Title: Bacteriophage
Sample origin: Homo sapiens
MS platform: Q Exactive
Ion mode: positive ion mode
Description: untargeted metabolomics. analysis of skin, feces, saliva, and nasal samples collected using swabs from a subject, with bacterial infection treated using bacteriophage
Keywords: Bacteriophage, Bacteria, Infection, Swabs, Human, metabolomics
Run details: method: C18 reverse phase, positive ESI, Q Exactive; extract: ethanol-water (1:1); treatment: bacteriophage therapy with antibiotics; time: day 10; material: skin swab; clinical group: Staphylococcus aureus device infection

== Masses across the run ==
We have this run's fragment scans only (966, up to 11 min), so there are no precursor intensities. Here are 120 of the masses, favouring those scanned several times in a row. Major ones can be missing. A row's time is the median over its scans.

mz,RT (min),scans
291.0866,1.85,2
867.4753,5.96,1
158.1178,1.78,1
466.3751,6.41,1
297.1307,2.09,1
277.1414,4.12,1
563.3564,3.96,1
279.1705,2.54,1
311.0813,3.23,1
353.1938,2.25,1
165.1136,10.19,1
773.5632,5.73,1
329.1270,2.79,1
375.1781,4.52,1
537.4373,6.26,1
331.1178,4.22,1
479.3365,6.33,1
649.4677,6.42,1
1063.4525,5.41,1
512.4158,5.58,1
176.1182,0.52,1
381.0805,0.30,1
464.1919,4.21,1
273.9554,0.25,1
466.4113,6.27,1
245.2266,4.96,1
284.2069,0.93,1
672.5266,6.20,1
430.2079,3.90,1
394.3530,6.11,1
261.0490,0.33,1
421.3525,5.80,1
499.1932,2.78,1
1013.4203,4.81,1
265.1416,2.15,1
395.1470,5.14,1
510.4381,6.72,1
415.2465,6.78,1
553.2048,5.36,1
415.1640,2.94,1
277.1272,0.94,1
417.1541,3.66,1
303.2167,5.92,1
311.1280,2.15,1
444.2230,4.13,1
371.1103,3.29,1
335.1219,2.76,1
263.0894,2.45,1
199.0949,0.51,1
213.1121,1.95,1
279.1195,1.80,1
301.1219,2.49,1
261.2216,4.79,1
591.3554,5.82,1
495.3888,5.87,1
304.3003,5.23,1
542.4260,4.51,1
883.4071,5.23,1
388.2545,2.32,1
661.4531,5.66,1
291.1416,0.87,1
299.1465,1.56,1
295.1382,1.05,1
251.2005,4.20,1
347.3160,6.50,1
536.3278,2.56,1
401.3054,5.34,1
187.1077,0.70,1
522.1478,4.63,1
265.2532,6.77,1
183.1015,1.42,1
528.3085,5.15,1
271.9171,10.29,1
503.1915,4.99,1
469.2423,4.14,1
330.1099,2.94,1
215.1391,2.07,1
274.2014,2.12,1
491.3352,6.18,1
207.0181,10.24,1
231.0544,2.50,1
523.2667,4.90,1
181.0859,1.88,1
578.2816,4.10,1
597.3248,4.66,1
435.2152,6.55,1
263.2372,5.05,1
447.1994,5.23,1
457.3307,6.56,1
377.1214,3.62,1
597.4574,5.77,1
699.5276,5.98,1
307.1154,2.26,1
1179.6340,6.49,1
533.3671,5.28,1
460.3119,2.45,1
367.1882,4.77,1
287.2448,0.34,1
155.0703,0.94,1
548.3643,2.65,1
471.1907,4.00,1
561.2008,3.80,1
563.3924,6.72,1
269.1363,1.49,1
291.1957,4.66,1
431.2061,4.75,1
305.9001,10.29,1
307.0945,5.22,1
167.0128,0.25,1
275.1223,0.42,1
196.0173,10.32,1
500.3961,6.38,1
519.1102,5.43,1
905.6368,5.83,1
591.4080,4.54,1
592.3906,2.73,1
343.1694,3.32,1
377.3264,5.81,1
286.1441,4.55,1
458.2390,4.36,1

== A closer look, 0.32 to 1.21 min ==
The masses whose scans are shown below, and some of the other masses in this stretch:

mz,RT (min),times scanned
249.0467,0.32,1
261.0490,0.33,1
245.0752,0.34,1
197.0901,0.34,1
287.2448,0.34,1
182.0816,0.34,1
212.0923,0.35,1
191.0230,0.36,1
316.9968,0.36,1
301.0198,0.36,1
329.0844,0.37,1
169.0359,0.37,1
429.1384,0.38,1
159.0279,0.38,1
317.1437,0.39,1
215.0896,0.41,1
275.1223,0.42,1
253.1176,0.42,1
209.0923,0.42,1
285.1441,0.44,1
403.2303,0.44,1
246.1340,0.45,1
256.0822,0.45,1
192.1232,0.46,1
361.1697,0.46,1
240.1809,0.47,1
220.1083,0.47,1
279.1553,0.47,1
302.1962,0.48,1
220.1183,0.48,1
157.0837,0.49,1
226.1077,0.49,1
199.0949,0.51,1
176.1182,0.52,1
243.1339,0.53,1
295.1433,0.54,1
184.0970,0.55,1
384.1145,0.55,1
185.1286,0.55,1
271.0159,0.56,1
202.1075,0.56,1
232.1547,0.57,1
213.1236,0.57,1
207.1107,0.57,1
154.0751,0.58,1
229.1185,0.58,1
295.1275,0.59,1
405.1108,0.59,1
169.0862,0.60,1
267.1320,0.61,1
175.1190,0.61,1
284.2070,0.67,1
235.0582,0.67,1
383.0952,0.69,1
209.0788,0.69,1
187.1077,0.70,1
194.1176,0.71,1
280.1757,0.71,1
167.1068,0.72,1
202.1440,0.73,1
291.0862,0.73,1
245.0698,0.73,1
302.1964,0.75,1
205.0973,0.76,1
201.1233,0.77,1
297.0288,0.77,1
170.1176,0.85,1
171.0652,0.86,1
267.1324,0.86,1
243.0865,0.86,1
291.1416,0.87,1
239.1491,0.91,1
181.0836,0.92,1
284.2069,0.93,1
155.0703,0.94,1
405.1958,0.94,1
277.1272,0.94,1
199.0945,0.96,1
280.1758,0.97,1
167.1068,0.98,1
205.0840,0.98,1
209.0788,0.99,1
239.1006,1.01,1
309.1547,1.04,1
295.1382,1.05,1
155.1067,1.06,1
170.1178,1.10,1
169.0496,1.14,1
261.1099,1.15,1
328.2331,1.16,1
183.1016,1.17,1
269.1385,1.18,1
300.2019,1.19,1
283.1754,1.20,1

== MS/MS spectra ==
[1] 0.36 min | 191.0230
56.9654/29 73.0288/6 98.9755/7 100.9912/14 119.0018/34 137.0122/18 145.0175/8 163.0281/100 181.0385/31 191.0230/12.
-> Reads as calcium adduct ion (CaC5H11O5+).

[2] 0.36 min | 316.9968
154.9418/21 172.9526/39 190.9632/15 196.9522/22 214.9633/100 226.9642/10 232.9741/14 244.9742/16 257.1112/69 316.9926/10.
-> Reads as inorganic or metal-containing ion.

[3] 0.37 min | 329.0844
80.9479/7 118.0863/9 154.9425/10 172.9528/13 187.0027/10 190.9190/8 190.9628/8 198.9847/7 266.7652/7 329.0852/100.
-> Tentative composition C12H18NaO9+. This ion alone may not settle the call.

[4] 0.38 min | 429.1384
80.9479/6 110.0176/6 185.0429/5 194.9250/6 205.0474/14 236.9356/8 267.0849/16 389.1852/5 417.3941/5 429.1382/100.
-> Tentative composition C17H26NaO11+. This scan alone may not settle the call.

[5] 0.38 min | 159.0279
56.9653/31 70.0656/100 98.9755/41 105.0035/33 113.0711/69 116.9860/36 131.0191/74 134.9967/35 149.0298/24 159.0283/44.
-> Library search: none. No formula scored well.

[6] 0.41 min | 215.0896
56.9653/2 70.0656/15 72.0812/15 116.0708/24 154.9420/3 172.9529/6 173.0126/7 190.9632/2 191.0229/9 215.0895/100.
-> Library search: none. No formula scored well. Fragments with one fitting formula: 72.0812 C4H10N+, 70.0656 C4H8N+. Possible markers: 70.0656 (proline immonium).

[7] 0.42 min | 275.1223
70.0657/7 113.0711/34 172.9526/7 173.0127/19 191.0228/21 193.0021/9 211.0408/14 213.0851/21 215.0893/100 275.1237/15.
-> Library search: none. No formula scored well. Fragments with one fitting formula: 113.0711 C5H9N2O+, 70.0657 C4H8N+.

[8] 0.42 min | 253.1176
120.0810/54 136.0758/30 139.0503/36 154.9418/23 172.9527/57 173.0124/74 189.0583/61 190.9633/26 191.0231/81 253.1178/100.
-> Tentative composition C12H17N2O4+. This scan alone may not settle the call. Much of the strong signal is not assigned to this ion.

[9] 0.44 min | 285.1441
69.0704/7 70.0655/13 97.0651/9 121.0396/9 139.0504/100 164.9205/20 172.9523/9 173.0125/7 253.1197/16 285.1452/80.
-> Likely Palythene, CC=CNC1=C(OC)C(=NCC(=O)O)CC(O)(CO)C1 (C13H20N2O5, [M+H]+). This scan alone may not settle the call.
Fragment ions:
- 69.0704 C5H9+
- 70.0655 C4H8N+
- 97.0651 C6H9O+
- 121.0396 C6H5N2O+
- 139.0504 C6H7N2O2+
- 253.1197 C12H17N2O4+ (CH4O lost)
- 285.1452 C13H21N2O5+ (precursor)
Possible structures for C13H20N2O5 [M+H]+ (probability):
- 74% Palythene, CC=CNC1=C(OC)C(=NCC(=O)O)CC(O)(CO)C1
- 26% something else

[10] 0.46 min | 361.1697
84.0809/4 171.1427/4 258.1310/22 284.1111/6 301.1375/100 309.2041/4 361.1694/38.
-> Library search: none. Candidate ion formulas, none certain: C18H25N4O2S+ 0.56. The first would be C18H24N4O2S as [M+H]+. Assuming C18H25N4O2S+: peaks explained: 301.1375 C17H21N2OS+, 284.1111 C17H18NOS+, 258.1310 C16H20NS+, 84.0809 C5H10N+.

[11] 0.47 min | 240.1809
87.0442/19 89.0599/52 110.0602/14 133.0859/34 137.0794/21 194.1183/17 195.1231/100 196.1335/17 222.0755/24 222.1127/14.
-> Likely formula C10H22O5 ([M+NH4]+, ion C10H26NO5+). Likely class: Organooxygen compounds. This scan alone may not settle the call.
Fragment ions:
- 87.0442 C4H7O2+
- 89.0599 C4H9O2+
- 195.1231 C8H19O5+ (C2H7N lost)
Possible structures for C10H22O5 [M+NH4]+ (probability):
- 39% 3,6,9,12-Tetraoxatetradecan-1-ol, CCOCCOCCOCCOCCO
- 61% something else

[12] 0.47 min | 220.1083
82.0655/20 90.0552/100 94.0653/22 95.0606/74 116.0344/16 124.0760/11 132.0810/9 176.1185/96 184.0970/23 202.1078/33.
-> Likely formula C11H13N3O2 ([M+H]+, ion C11H14N3O2+).
Fragment ions:
- 82.0655 C5H8N+
- 90.0552 C3H8NO2+
- 94.0653 C6H8N+
- 95.0606 C5H7N2+
- 124.0760 C7H10NO+ (C4H4N2O lost)
- 132.0810 C9H10N+ (C2H4N2O2 lost)
- 176.1185 C10H14N3+ (CO2 lost)

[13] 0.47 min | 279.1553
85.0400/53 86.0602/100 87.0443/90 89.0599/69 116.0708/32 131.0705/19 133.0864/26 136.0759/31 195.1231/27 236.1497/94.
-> Tentative composition C11H23N2O6+. Likely class: Carboxylic acids and derivatives. This scan alone may not settle the call.
Fragment ions:
- 85.0400 C3H5N2O+
- 86.0602 C4H8NO+
- 87.0443 C4H7O2+
- 89.0599 C4H9O2+
- 116.0708 C5H10NO2+
- 131.0705 C6H11O3+
- 133.0864 C6H13O3+
- 136.0759 C8H10NO+
- 195.1231 C8H19O5+ (C3H4N2O lost)
- 236.1497 C10H22NO5+ (HNCO lost)

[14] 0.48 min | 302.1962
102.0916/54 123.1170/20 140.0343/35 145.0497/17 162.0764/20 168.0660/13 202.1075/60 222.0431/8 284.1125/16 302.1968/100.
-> [M+H]+ of C15H27NO5; best candidate, uncertain: CC1(C)CC(O)CC(C)(C)N1CCOC(=O)CCC(=O)O. This scan alone may not settle the call.
Fragment ions:
- 102.0916 C5H12NO+
- 123.1170 C9H15+
- 140.0343 C6H6NO3+
- 145.0497 C6H9O4+
- 162.0764 C6H12NO4+
- 202.1075 C9H16NO4+
- 302.1968 C15H28NO5+ (precursor)
Possible structures for C15H27NO5 [M+H]+ (probability):
- 64% CC1(C)CC(O)CC(C)(C)N1CCOC(=O)CCC(=O)O
- 36% something else

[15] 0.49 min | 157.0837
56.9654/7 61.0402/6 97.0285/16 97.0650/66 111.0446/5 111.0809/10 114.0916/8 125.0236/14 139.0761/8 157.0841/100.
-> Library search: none. No formula scored well. Fragments with one fitting formula: 111.0446 C6H7O2+, 97.0285 C5H5O2+.

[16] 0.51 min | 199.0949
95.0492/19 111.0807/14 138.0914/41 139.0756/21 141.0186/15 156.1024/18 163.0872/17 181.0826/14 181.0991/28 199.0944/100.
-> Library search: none. No formula scored well. Fragments with one fitting formula: 141.0186 C6H5O4+, 138.0914 C8H12NO+, 111.0807 C7H11O+, 95.0492 C6H7O+.

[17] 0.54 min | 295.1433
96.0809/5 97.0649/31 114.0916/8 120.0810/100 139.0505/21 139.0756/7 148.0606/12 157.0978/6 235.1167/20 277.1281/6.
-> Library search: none. Candidate ion formulas, none certain: C10H23N4O4S+ 0.11. Fragments with one fitting formula: 157.0978 C7H13N2O2+, 148.0606 C5H10NO4+, 139.0505 C6H7N2O2+, 120.0810 C8H10N+, 114.0916 C6H12NO+, 97.0649 C6H9O+. Possible markers: 120.0810 (phenylalanine immonium).

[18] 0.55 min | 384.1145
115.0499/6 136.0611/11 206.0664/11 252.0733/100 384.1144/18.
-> [M+H]+ of C14H17N5O8; best candidate, uncertain: S-N6-succinyladenosine, O=C(O)CC(Nc1ncnc2c1ncn2C1OC(CO)C(O)C1O)C(=O)O.
Fragment ions:
- 115.0499 C4H7N2O2+
- 206.0664 C7H12NO6+
- 252.0733 C9H10N5O4+
- 384.1144 C14H18N5O8+ (precursor)
Possible structures for C14H17N5O8 [M+H]+ (probability):
- 58% S-N6-succinyladenosine, O=C(O)CC(Nc1ncnc2c1ncn2C1OC(CO)C(O)C1O)C(=O)O
- 42% something else

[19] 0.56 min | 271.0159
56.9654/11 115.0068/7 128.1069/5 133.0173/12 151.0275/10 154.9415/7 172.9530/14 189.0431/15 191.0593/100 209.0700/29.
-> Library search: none. No formula scored well. Losses from the precursor: SO3 to 191.0593.

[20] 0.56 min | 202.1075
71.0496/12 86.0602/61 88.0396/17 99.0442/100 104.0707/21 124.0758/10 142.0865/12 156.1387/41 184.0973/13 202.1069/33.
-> Likely 4-(4-oxopentanoylamino)butanoic acid, CC(=O)CCC(=O)NCCCC(=O)O (C9H15NO4, [M+H]+). Likely class: Carboxylic acids and derivatives.
Fragment ions:
- 71.0496 C4H7O+
- 86.0602 C4H8NO+
- 88.0396 C3H6NO2+
- 99.0442 C5H7O2+
- 104.0707 C4H10NO2+ (C5H6O2 lost)
- 124.0758 C7H10NO+ (C2H6O3 lost)
- 142.0865 C7H12NO2+ (C2H4O2 lost)
- 184.0973 C9H14NO3+ (H2O lost)
- 202.1069 C9H16NO4+ (precursor)
Possible structures for C9H15NO4 [M+H]+ (probability):
- 76% 4-(4-oxopentanoylamino)butanoic acid, CC(=O)CCC(=O)NCCCC(=O)O
- 24% something else

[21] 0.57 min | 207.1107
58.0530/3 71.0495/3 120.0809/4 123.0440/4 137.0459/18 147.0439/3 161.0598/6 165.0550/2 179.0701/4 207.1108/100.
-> Likely formula C9H16N2O2 ([M+Na]+, ion C9H16N2NaO2+). This ion alone may not settle the call.
Fragment ions:
- 71.0495 C4H7O+
- 120.0809 C8H10N+
- 123.0440 C7H7O2+
- 207.1108 C9H16N2NaO2+ (precursor)

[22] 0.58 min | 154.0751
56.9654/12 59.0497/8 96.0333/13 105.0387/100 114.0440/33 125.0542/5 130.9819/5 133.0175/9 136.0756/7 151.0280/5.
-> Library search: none. No formula scored well. Fragments with one fitting formula: 59.0497 C3H7O+.

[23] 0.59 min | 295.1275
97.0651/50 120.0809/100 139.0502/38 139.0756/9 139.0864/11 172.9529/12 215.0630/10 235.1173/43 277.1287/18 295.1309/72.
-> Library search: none. No formula scored well. Fragments with one fitting formula: 139.0756 C8H11O2+, 139.0502 C6H7N2O2+, 120.0809 C8H10N+, 97.0651 C6H9O+. Possible markers: 120.0809 (phenylalanine immonium).

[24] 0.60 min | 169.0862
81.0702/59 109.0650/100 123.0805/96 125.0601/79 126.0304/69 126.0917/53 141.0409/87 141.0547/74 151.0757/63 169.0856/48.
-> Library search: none. No formula scored well. Losses from the precursor: H2O to 151.0757, C2H4 to 141.0547, CH2O2 to 123.0805, C2H4O2 to 109.0650. Fragments with one fitting formula: 151.0757 C9H11O2+, 141.0547 C7H9O3+, 125.0601 C7H9O2+, 123.0805 C8H11O+, 109.0650 C7H9O+, 81.0702 C6H9+.

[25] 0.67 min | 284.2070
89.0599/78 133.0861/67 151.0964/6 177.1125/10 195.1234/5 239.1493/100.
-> [M+NH4]+ of C12H26O6; best candidate, uncertain: 3,6,9,12,15-Pentaoxaheptadecan-1-ol, CCOCCOCCOCCOCCOCCO. Likely class: Organooxygen compounds.
Fragment ions:
- 89.0599 C4H9O2+
- 133.0861 C6H13O3+
- 151.0964 C6H15O4+
- 195.1234 C8H19O5+ (C4H11NO lost)
- 239.1493 C10H23O6+ (C2H7N lost)
Possible structures for C12H26O6 [M+NH4]+ (probability):
- 55% 3,6,9,12,15-Pentaoxaheptadecan-1-ol, CCOCCOCCOCCOCCOCCO
- 45% something else

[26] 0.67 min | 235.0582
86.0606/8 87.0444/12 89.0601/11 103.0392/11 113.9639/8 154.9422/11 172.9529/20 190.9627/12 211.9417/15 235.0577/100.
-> Tentative composition C10H12NaO5+. This ion alone may not settle the call.

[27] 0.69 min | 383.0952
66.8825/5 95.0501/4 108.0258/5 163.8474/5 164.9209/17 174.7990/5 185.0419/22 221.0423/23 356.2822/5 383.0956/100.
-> Tentative composition C15H20NaO10+.

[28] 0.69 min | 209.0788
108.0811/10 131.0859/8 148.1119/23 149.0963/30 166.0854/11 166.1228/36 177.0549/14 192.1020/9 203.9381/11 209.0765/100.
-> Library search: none. No formula scored well.

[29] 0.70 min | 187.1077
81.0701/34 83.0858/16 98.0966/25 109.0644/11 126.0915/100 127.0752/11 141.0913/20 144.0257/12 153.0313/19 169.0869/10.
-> Likely formula C8H14N2O3 ([M+H]+, ion C8H15N2O3+).
Fragment ions:
- 81.0701 C6H9+
- 83.0858 C6H11+
- 98.0966 C6H12N+ (C2H3NO3 lost)
- 109.0644 C7H9O+ (CH6N2O2 lost)
- 126.0915 C7H12NO+ (CH3NO2 lost)
- 127.0752 C7H11O2+ (CH4N2O lost)

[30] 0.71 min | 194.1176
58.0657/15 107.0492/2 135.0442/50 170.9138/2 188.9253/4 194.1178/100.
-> Likely formula C11H16NO2 ([M]+, ion C11H16NO2+).
Fragment ions:
- 58.0657 C3H8N+
- 107.0492 C7H7O+ (C4H9NO lost)
- 135.0442 C8H7O2+ (C3H9N lost)
- 194.1178 C11H16NO2+ (precursor)
Possible structures for C11H16NO2 [M]+ (probability):
- 51% (4-carboxyphenyl)methyl-trimethylazanium, C[N+](C)(C)Cc1ccc(C(=O)O)cc1
- 6% (3-carboxyphenyl)methyl-trimethylazanium, C[N+](C)(C)Cc1cccc(C(=O)O)c1
- 43% something else

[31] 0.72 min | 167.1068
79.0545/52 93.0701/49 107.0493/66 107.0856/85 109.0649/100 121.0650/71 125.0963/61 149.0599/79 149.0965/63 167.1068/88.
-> Likely formula C10H14O2 ([M+H]+, ion C10H15O2+).
Fragment ions:
- 79.0545 C6H7+ (C4H8O2 lost)
- 93.0701 C7H9+ (C3H6O2 lost)
- 107.0493 C7H7O+ (C3H8O lost)
- 107.0856 C8H11+ (C2H4O2 lost)
- 109.0649 C7H9O+ (C3H6O lost)
- 121.0650 C8H9O+ (C2H6O lost)
- 125.0963 C8H13O+ (C2H2O lost)
- 149.0965 C10H13O+ (H2O lost)
- 167.1068 C10H15O2+ (precursor)

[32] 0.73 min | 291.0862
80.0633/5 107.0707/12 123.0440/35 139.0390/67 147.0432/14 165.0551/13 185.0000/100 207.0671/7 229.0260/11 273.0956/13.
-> Composition C15H15O6+; not identified further.

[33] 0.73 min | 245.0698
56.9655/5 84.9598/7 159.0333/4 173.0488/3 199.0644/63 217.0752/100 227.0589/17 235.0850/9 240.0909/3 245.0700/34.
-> Reads as metal adduct ion.

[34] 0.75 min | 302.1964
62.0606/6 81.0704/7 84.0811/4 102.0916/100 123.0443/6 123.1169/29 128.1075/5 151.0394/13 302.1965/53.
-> [M+H]+ of C15H27NO5; best candidate, uncertain: CC1(C)CC(OC(=O)CCC(=O)O)CC(C)(C)N1CCO.
Fragment ions:
- 62.0606 C2H8NO+
- 81.0704 C6H9+
- 84.0811 C5H10N+
- 102.0916 C5H12NO+
- 123.0443 C7H7O2+
- 123.1169 C9H15+
- 128.1075 C7H14NO+
- 151.0394 C8H7O3+
- 302.1965 C15H28NO5+ (precursor)
Possible structures for C15H27NO5 [M+H]+ (probability):
- 64% CC1(C)CC(OC(=O)CCC(=O)O)CC(C)(C)N1CCO
- 5% CC1(C)CC(O)CC(C)(C)N1CCOC(=O)CCC(=O)O
- 4% CCON1C(C)(C)CC(OC(=O)CCC(=O)O)CC1(C)C
- 3% CC(O)N1C(C)(C)CC(OC(=O)CCC(=O)O)CC1(C)C
- 24% something else

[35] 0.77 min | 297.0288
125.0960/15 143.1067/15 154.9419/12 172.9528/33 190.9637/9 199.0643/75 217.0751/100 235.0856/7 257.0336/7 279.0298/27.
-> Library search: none. No formula scored well.

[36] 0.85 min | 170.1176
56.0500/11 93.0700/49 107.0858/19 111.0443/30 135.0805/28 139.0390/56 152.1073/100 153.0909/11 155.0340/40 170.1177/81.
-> Likely formula C9H15NO2 ([M+H]+, ion C9H16NO2+).
Fragment ions:
- 56.0500 C3H6N+
- 93.0700 C7H9+ (C2H7NO2 lost)
- 107.0858 C8H11+ (CH5NO2 lost)
- 111.0443 C6H7O2+ (C3H9N lost)
- 135.0805 C9H11O+ (H2O + NH3 lost)
- 152.1073 C9H14NO+ (H2O lost)
- 153.0909 C9H13O2+ (NH3 lost)
- 170.1177 C9H16NO2+ (precursor)
Possible structures for C9H15NO2 [M+H]+ (probability):
- 8% 1-(aminomethyl)-5-methyl-8-oxabicyclo[3.2.1]octan-3-one, CC12CCC(CN)(CC(=O)C1)O2
- 6% NCC1(CC(=O)O)CC=CCC1 (in silico)
- 86% something else

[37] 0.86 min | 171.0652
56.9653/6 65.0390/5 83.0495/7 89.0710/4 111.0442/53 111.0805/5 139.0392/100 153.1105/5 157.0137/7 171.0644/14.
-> Likely formula C8H10O4 ([M+H]+, ion C8H11O4+).
Fragment ions:
- 65.0390 C5H5+
- 83.0495 C5H7O+ (C3H4O3 lost)
- 111.0442 C6H7O2+ (C2H4O2 lost)
- 139.0392 C7H7O3+ (CH4O lost)
- 171.0644 C8H11O4+ (precursor)

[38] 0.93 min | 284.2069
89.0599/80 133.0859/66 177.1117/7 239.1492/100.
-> [M+NH4]+ of C12H26O6; best candidate, uncertain: 3,6,9,12,15-Pentaoxaheptadecan-1-ol, CCOCCOCCOCCOCCOCCO. Likely class: Organooxygen compounds.
Fragment ions:
- 89.0599 C4H9O2+
- 133.0859 C6H13O3+
- 239.1492 C10H23O6+ (C2H7N lost)
Possible structures for C12H26O6 [M+NH4]+ (probability):
- 55% 3,6,9,12,15-Pentaoxaheptadecan-1-ol, CCOCCOCCOCCOCCOCCO
- 45% something else

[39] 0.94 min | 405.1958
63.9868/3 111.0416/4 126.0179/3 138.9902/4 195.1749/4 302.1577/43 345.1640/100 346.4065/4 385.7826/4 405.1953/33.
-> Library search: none. Candidate ion formulas, none certain: C20H29N4O3S+ 0.26.

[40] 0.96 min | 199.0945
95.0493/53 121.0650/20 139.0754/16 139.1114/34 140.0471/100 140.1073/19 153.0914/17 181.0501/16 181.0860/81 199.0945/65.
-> Tentative composition C8H16NaO4+. This ion alone may not settle the call.

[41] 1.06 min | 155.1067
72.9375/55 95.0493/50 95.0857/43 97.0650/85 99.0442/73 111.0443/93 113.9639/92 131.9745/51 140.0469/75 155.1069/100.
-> Likely formula C9H14O2 ([M+H]+, ion C9H15O2+).
Fragment ions:
- 95.0493 C6H7O+ (C3H8O lost)
- 95.0857 C7H11+ (C2H4O2 lost)
- 97.0650 C6H9O+ (C3H6O lost)
- 99.0442 C5H7O2+ (C4H8 lost)
- 111.0443 C6H7O2+ (C3H8 lost)
- 155.1069 C9H15O2+ (precursor)

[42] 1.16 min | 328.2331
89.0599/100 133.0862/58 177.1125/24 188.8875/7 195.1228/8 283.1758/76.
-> [M+NH4]+ of C14H30O7; best candidate, uncertain: CCOCCOCCOCCOCCOCCOCCO. Likely class: Organooxygen compounds.
Fragment ions:
- 89.0599 C4H9O2+
- 133.0862 C6H13O3+
- 177.1125 C8H17O4+
- 195.1228 C8H19O5+
- 283.1758 C12H27O7+ (C2H7N lost)
Possible structures for C14H30O7 [M+NH4]+ (probability):
- 63% CCOCCOCCOCCOCCOCCOCCO
- 37% something else

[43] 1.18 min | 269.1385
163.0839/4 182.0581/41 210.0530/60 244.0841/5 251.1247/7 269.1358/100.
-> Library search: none. Candidate ion formulas, none certain: C14H21O5+ 0.86. The first would be C14H20O5 as [M+H]+.

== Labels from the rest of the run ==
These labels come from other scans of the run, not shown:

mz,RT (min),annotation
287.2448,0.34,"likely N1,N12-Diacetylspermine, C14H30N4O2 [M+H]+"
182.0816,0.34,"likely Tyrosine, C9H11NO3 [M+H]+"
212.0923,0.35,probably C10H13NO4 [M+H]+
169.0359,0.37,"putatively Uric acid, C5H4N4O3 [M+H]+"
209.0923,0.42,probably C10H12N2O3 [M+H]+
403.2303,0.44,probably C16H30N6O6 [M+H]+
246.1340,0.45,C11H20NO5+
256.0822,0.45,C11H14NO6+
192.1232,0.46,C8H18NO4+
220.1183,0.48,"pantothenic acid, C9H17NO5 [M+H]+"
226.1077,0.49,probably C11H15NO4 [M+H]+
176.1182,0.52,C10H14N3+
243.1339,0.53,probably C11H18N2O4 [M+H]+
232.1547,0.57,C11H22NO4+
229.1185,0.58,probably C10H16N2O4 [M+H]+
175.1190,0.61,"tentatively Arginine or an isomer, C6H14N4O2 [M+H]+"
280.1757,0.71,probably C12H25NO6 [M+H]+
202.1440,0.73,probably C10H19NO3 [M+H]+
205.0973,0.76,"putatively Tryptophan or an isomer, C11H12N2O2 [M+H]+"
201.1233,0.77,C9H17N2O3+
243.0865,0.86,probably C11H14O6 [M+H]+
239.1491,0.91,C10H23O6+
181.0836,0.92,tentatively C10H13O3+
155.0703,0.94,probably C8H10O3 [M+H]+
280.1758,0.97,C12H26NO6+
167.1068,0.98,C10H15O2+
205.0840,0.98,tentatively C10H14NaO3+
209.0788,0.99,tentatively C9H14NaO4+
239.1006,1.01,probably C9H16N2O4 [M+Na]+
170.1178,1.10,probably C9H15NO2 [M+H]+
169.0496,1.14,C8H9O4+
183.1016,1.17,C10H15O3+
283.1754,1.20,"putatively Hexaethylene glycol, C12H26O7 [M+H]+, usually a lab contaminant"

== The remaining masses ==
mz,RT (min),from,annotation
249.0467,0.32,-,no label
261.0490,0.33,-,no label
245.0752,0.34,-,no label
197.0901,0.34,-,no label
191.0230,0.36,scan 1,probably a calcium adduct ion
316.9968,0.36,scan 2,probably an inorganic or metal-containing ion
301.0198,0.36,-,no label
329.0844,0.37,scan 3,tentatively C12H18NaO9+
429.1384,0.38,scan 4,tentatively C17H26NaO11+
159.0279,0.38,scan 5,no label
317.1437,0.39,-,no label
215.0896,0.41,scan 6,no label
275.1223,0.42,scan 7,no label
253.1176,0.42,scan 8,tentatively C12H17N2O4+ (the spectrum may be mixed)
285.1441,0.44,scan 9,"likely Palythene, C13H20N2O5 [M+H]+"
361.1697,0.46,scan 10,no label
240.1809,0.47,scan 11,probably C10H22O5 [M+NH4]+
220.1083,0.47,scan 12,probably C11H13N3O2 [M+H]+
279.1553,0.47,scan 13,tentatively C11H23N2O6+
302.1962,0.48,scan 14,"tentatively CC1(C)CC(O)CC(C)(C)N1CCOC(=O)CCC(=O)O, C15H27NO5 [M+H]+, usually a lab contaminant"
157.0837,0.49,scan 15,no label
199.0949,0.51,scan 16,no label
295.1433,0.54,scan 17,no label
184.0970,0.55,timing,probably [M+H-H2O]+ of the molecule that gives 202.1075 (likely 4-(4-oxopentanoylamino)butanoic acid)
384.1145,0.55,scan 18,"tentatively S-N6-succinyladenosine, C14H17N5O8 [M+H]+"
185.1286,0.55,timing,probably [M+H]+ of the molecule that gives 207.1107 (C9H16N2O2)
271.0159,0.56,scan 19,no label
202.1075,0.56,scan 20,"likely 4-(4-oxopentanoylamino)butanoic acid, C9H15NO4 [M+H]+"
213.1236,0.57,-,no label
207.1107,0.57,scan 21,probably C9H16N2O2 [M+Na]+
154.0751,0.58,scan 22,no label
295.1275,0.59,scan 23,no label
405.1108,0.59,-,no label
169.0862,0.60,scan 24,no label
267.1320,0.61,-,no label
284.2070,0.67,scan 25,"tentatively 3,6,9,12,15-Pentaoxaheptadecan-1-ol, C12H26O6 [M+NH4]+, usually a lab contaminant"
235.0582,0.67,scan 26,tentatively C10H12NaO5+
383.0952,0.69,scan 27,tentatively C15H20NaO10+
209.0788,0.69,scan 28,no label
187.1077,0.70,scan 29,probably C8H14N2O3 [M+H]+
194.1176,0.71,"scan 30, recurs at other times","probably C11H16NO2 [M]+ (perhaps background, or a peak's tail)"
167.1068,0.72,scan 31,probably C10H14O2 [M+H]+
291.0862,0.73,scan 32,probably C15H15O6+
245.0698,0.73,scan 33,probably a metal adduct ion
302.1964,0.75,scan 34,"tentatively CC1(C)CC(OC(=O)CCC(=O)O)CC(C)(C)N1CCO, C15H27NO5 [M+H]+, usually a lab contaminant"
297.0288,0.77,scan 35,no label
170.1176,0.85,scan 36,probably C9H15NO2 [M+H]+
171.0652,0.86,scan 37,probably C8H10O4 [M+H]+
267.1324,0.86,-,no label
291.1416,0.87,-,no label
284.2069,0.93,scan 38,"tentatively 3,6,9,12,15-Pentaoxaheptadecan-1-ol, C12H26O6 [M+NH4]+, usually a lab contaminant"
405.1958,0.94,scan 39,no label
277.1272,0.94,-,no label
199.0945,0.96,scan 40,tentatively C8H16NaO4+
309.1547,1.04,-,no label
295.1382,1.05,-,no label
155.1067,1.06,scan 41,probably C9H14O2 [M+H]+
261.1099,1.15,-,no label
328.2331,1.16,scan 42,"tentatively CCOCCOCCOCCOCCOCCOCCO, C14H30O7 [M+NH4]+, usually a lab contaminant"
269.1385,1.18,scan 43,no label
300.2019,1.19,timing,"probably [M+NH4]+ of the molecule that gives 283.1754 (putatively Hexaethylene glycol), usually a lab contaminant"

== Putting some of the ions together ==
- At 0.56 min, 2 masses probably come from one molecule, likely 4-(4-oxopentanoylamino)butanoic acid (C9H15NO4): 202.1075 [M+H]+ and 184.0970 [M+H-H2O]+.
- At 0.57 min, 2 masses probably come from one molecule, C9H16N2O2: 207.1107 [M+Na]+ and 185.1286 [M+H]+.
- At 1.20 min, 2 masses probably come from one molecule, putatively Hexaethylene glycol (C12H26O7), usually a lab contaminant: 283.1754 [M+H]+ and 300.2019 [M+NH4]+.